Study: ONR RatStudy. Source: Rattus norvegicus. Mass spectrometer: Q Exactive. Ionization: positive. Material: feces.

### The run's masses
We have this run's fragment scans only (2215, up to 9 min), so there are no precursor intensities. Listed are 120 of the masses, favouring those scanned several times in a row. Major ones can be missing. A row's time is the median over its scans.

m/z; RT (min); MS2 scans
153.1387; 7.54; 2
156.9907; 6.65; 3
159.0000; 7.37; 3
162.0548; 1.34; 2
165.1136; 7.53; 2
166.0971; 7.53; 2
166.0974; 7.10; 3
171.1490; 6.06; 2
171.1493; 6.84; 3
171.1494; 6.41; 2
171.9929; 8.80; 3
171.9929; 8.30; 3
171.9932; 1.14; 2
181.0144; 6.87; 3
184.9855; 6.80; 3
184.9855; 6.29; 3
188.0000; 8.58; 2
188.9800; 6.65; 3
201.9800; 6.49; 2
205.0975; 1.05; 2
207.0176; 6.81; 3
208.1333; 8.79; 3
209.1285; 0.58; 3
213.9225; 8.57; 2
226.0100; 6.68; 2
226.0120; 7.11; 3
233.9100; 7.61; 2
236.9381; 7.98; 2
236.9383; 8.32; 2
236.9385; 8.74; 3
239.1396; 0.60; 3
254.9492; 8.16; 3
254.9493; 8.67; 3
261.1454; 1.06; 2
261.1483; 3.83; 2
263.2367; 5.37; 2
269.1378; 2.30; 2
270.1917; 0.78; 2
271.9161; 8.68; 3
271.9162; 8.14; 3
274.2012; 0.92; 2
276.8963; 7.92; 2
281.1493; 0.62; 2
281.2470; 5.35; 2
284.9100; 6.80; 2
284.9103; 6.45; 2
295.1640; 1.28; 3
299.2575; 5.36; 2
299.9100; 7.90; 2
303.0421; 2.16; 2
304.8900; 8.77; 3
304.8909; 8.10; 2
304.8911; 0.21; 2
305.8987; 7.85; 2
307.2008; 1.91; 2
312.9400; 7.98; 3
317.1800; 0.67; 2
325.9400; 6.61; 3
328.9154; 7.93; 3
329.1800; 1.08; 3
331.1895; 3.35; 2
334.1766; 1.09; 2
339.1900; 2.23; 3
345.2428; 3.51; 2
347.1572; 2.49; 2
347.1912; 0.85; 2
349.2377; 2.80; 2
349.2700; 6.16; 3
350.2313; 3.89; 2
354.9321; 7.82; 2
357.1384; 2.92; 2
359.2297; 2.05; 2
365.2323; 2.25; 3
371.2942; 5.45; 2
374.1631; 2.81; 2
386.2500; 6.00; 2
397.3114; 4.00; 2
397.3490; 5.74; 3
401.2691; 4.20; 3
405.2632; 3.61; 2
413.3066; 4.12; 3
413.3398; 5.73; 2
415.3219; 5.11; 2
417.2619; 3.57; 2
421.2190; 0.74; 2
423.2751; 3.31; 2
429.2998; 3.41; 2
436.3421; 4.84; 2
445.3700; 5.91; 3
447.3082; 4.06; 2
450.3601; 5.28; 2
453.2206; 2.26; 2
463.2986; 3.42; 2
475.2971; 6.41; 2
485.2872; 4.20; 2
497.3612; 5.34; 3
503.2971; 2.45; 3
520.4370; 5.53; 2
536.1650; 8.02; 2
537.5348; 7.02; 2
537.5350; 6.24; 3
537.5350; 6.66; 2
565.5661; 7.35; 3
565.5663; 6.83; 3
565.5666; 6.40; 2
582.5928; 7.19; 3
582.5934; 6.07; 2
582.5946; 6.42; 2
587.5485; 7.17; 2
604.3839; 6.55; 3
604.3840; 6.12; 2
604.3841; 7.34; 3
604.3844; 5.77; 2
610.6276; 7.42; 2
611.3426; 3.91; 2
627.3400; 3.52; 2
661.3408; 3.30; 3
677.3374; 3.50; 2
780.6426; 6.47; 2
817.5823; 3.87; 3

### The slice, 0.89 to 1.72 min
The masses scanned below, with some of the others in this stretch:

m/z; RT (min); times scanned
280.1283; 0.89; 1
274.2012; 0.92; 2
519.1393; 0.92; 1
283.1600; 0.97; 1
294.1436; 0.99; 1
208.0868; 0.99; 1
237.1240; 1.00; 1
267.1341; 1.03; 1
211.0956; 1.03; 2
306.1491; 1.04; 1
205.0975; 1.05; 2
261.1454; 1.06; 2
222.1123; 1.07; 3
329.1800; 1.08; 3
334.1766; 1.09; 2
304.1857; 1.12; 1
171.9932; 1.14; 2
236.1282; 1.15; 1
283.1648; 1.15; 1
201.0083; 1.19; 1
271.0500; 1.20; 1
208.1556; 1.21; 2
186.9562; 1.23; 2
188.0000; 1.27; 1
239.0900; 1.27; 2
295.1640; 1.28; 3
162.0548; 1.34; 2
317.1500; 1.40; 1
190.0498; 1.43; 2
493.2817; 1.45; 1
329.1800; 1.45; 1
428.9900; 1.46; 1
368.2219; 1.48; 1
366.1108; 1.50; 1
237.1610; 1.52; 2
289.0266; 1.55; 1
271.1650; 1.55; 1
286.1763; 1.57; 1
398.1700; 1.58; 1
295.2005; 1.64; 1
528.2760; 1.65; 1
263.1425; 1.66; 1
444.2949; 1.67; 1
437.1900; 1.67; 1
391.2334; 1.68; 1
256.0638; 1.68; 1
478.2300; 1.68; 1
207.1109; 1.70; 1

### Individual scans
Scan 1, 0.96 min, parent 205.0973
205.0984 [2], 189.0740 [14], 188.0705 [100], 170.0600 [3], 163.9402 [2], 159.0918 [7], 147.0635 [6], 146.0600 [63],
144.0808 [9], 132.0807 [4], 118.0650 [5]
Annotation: Tryptophan, C11H12N2O2, [M+H]+, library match (level 2). SMILES NC(Cc1c[nH]c2ccccc12)C(=O)O The spectrum does not separate it from O=C(O)CNCc1c[nH]c2ccccc12. Class: Organoheterocyclic compounds > Indoles and derivatives.

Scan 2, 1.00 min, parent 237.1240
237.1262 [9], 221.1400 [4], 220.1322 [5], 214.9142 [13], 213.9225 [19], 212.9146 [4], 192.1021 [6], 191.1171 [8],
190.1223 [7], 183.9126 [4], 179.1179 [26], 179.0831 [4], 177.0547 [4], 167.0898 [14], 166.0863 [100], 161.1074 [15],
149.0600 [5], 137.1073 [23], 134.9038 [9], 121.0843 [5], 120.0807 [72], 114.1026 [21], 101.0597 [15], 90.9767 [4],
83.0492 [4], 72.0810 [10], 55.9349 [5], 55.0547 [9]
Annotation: Assigned ions: 179.1179 C10H15N2O+, 166.0863 C9H12NO2+, 137.1073 C8H13N2+, 120.0807 C8H10N+. C12H17N2O3+; most likely C12H16N2O3 as [M+H]+. No structure assigned. Estimated probability 0.99.
Chance of each structure for C12H16N2O3 [M+H]+: Ala-phe, CC(N)C(=O)NC(Cc1ccccc1)C(=O)O (39%); beta-Ala-Phe, NCCC(=O)NC(Cc1ccccc1)C(=O)O (7%); other (54%)

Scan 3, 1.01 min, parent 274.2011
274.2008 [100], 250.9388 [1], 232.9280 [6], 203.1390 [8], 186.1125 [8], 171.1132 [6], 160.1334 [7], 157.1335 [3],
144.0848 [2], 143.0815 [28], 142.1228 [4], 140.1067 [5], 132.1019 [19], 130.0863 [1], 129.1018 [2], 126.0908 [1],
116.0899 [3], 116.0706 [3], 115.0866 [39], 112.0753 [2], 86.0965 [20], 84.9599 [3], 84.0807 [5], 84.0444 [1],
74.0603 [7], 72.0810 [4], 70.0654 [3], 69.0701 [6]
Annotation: By mass alone: 86.0965 C5H12N+, 84.0807 C5H10N+, 74.0603 C3H8NO+, 72.0810 C4H10N+, 69.0701 C5H9+. Often a marker: 86.0965 (leucine or isoleucine immonium); isomers are possible.

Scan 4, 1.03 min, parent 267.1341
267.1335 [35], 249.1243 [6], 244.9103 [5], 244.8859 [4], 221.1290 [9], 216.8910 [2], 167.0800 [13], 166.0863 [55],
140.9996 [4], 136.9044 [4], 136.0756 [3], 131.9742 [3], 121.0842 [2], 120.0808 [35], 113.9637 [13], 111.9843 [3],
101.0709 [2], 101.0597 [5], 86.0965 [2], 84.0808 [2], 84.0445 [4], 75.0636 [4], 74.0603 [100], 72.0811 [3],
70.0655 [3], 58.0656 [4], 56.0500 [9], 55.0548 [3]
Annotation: Assigned ions: 221.1290 C12H17N2O2+, 166.0863 C9H12NO2+, 120.0808 C8H10N+, 74.0603 C3H8NO+. Formula C13H18N2O4, ion [M+H]+. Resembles H-Thr-Phe-OH (CC(O)C(N)C(=O)NC(Cc1ccccc1)C(=O)O) but not peak for peak; possibly an isomer. Belongs to Carboxylic acids and derivatives.

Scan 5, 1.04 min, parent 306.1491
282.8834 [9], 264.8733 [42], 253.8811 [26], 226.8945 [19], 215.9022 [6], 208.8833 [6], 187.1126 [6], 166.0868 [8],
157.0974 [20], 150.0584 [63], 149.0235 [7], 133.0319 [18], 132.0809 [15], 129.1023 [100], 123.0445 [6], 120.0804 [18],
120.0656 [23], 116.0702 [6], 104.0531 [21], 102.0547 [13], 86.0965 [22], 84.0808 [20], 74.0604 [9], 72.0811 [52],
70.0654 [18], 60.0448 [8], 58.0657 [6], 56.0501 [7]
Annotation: C12H24N3O4S+; most likely C12H23N3O4S as [M+H]+. No structure assigned. Estimated probability 0.91. Class: Carboxylic acids and derivatives.
Chance of each structure for C12H23N3O4S [M+H]+: Val-Gly-Met, CSCCC(NC(=O)CNC(=O)C(N)C(C)C)C(=O)O (22%); Gly-Val-Met, CSCCC(NC(=O)C(NC(=O)CN)C(C)C)C(=O)O (10%); other (68%)

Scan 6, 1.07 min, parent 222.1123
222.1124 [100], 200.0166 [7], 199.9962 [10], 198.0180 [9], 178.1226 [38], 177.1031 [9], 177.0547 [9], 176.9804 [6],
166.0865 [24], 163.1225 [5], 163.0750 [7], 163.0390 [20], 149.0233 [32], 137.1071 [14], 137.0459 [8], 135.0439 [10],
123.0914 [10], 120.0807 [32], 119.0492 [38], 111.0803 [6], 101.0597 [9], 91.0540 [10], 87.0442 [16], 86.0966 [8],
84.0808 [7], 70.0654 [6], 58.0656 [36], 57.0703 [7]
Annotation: Ion formula C12H16NO3+; adduct and structure open. Estimated probability 1.00.

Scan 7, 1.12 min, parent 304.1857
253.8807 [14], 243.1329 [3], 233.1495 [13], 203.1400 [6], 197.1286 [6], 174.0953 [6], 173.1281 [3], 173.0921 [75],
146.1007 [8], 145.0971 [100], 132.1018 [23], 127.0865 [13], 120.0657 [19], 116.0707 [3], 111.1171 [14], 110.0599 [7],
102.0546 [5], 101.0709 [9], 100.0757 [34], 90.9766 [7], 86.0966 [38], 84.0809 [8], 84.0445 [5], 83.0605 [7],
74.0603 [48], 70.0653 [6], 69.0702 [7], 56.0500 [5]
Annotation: C13H26N3O5+; most likely C13H25N3O5 as [M+H]+. No structure assigned. Estimated probability 0.98. Class: Polypeptides.
Chance of each structure for C13H25N3O5 [M+H]+: Ala-Thr-Leu, CC(C)CC(NC(=O)C(NC(=O)C(C)N)C(C)O)C(=O)O (11%); Thr-Ala-Leu, CC(C)CC(NC(=O)C(C)NC(=O)C(N)C(C)O)C(=O)O (6%); Ala-Thr-Ile, CCC(C)C(NC(=O)C(NC(=O)C(C)N)C(C)O)C(=O)O (4%); other (79%)

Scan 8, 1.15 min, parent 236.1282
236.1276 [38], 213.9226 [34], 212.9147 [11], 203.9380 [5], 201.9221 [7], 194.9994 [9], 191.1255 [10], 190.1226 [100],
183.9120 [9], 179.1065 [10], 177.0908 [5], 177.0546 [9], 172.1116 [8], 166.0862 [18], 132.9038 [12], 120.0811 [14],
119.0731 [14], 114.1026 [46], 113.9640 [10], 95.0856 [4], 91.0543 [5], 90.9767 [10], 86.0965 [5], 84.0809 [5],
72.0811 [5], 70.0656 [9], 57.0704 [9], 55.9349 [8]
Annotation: Fragments: 190.1226 C12H16NO+, 179.1065 C11H15O2+, 166.0862 C9H12NO2+, 120.0811 C8H10N+. C13H18NO3+; most likely C13H17NO3 as [M+H]+. No structure assigned. Estimated probability 0.95.

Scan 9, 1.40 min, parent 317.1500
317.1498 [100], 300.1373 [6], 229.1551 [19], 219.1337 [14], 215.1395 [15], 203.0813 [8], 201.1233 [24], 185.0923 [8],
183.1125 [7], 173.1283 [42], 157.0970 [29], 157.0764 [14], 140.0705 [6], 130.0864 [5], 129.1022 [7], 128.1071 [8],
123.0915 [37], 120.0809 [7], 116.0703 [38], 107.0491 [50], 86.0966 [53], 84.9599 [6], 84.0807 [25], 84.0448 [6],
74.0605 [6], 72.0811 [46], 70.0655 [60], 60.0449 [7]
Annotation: Ion formula C17H21N2O4+; adduct and structure open. This ion alone may not settle the call. Estimated probability 0.94.

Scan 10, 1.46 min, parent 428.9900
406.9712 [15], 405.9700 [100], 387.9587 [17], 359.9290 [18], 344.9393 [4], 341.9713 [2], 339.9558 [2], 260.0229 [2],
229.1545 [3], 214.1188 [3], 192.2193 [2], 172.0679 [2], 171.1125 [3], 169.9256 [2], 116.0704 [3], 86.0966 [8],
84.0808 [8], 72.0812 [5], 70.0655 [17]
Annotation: Reads as inorganic or metal-containing ion. Estimated probability 0.80.

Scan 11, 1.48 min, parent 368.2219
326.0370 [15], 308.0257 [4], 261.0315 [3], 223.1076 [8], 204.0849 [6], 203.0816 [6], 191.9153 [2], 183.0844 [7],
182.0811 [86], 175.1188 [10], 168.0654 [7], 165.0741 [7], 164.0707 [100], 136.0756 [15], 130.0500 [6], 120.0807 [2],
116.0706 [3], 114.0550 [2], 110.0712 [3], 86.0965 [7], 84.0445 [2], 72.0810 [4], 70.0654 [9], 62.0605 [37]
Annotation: By mass alone: 130.0500 C5H8NO3+, 86.0965 C5H12N+, 70.0654 C4H8N+, 62.0605 C2H8NO+.

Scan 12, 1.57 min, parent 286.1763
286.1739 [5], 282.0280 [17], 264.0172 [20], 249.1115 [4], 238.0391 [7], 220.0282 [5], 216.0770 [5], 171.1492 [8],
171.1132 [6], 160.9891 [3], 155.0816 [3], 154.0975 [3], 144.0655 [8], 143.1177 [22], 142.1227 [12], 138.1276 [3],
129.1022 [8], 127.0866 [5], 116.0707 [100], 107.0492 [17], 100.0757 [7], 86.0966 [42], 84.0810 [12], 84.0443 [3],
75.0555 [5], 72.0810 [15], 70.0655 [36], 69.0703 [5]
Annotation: C13H24N3O4+; most likely C13H23N3O4 as [M+H]+. No structure assigned. Estimated probability 0.94. Class: Carboxylic acids and derivatives.
Chance of each structure for C13H23N3O4 [M+H]+: Gly-Ile-Pro, CCC(C)C(NC(=O)CN)C(=O)N1CCCC1C(=O)O (39%); other (61%)

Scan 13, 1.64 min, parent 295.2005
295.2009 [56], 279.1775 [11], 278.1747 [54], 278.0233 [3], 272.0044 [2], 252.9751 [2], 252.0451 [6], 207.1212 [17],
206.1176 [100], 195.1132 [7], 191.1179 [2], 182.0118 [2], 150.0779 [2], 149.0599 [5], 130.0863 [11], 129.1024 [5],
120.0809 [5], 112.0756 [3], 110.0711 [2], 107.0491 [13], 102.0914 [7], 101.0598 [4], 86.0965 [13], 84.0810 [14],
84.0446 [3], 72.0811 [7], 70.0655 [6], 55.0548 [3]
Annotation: Ion formula probably C16H27N2O3+. Estimated probability 0.50.

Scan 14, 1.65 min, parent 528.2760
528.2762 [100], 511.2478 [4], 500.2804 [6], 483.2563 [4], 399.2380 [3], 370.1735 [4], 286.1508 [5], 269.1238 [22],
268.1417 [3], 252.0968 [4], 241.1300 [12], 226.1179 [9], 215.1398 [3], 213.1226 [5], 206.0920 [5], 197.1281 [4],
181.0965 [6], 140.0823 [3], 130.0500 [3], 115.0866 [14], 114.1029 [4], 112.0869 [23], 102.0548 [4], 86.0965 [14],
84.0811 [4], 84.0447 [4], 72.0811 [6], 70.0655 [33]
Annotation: Losses from the precursor: NH3 to 511.2478, CO to 500.2804, CH3NO to 483.2563. Ranked ion formulas (unconfirmed): C21H42N3O12+, score 0.51. Under C21H42N3O12+: fragments: 112.0869 C5H10N3+, 70.0655 C4H8N+.

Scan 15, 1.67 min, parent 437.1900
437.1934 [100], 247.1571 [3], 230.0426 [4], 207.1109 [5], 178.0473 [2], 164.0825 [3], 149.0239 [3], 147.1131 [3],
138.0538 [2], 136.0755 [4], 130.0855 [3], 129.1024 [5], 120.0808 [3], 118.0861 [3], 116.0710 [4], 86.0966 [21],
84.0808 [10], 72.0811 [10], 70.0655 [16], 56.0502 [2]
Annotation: By mass alone: 116.0710 C5H10NO2+, 86.0966 C5H12N+, 84.0808 C5H10N+, 72.0811 C4H10N+, 70.0655 C4H8N+. Often a marker: 86.0966 (leucine or isoleucine immonium), 84.0808 (lysine or pipecolate immonium), 70.0655 (proline immonium); isomers are possible.

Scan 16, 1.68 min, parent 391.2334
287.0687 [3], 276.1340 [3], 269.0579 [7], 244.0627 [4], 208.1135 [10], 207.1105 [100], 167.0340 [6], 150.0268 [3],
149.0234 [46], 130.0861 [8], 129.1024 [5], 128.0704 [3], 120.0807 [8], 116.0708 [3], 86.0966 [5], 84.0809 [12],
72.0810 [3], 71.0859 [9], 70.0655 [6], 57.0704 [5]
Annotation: Ion formula probably C18H32N4NaO4+. Estimated probability 0.82.

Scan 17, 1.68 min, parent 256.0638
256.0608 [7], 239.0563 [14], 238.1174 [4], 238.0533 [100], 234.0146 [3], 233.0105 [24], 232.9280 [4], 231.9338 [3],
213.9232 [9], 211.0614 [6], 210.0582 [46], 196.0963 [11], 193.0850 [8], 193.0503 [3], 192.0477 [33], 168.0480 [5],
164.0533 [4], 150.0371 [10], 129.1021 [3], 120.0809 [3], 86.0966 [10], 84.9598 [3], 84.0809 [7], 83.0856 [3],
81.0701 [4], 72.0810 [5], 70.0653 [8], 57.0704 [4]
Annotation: Losses from the precursor: H2O to 238.0533, CH2O2 to 210.0582, CH2O2 + H2O to 192.0477. C11H14NO4S+; most likely C11H13NO4S as [M+H]+. No structure assigned. Estimated probability 0.82.

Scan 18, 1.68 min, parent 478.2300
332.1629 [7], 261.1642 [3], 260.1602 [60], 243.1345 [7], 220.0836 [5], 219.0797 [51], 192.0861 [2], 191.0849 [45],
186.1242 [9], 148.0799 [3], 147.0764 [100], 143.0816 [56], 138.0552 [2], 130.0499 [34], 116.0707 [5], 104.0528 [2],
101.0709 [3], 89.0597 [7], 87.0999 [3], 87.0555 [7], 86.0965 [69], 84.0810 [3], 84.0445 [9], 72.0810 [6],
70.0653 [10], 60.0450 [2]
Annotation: C19H36N5O7S+; most likely C19H35N5O7S as [M+H]+. No structure assigned. Estimated probability 0.99. Class: Polypeptides.

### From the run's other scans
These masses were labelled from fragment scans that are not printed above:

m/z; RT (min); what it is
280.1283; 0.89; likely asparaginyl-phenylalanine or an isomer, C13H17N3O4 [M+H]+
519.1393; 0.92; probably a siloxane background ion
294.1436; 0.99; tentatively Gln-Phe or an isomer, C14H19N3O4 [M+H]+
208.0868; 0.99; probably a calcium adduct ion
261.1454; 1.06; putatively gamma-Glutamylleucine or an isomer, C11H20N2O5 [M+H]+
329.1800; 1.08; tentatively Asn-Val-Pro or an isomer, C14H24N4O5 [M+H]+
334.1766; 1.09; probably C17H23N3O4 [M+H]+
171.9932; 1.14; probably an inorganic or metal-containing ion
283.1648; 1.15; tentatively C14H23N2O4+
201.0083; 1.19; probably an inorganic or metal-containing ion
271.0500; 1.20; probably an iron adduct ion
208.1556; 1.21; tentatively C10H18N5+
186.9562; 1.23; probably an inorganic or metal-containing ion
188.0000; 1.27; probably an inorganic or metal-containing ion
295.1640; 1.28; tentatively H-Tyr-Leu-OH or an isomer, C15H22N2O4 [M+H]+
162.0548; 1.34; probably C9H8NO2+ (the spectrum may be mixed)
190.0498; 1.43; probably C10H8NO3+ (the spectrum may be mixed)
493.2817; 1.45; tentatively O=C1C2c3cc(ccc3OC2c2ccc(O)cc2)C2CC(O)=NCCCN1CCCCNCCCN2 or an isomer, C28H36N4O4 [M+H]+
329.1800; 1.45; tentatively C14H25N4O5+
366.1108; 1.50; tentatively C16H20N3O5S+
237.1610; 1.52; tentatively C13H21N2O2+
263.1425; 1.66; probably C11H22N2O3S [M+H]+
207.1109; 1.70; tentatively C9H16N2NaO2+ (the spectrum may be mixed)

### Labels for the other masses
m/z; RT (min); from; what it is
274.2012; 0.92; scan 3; unknown
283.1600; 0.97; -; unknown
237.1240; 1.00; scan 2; probably C12H16N2O3 [M+H]+
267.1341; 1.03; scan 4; tentatively H-Thr-Phe-OH or an isomer, C13H18N2O4 [M+H]+
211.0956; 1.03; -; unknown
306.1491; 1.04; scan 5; probably C12H23N3O4S [M+H]+
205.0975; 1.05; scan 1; putatively Tryptophan or an isomer, C11H12N2O2 [M+H]+
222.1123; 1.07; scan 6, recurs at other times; C12H16NO3+ (perhaps background, or a peak's tail)
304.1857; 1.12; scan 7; probably C13H25N3O5 [M+H]+
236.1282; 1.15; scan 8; probably C13H17NO3 [M+H]+
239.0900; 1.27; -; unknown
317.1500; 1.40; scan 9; probably C17H21N2O4+
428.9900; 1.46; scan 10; probably an inorganic or metal-containing ion
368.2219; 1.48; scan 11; unknown
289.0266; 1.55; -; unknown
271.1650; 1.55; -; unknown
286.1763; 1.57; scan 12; probably C13H23N3O4 [M+H]+
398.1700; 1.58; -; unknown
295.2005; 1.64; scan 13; tentatively C16H27N2O3+
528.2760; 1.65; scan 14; unknown
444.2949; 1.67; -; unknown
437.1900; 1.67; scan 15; unknown
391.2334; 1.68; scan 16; tentatively C18H32N4NaO4+
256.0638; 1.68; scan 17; probably C11H13NO4S [M+H]+
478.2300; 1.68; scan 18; probably C19H35N5O7S [M+H]+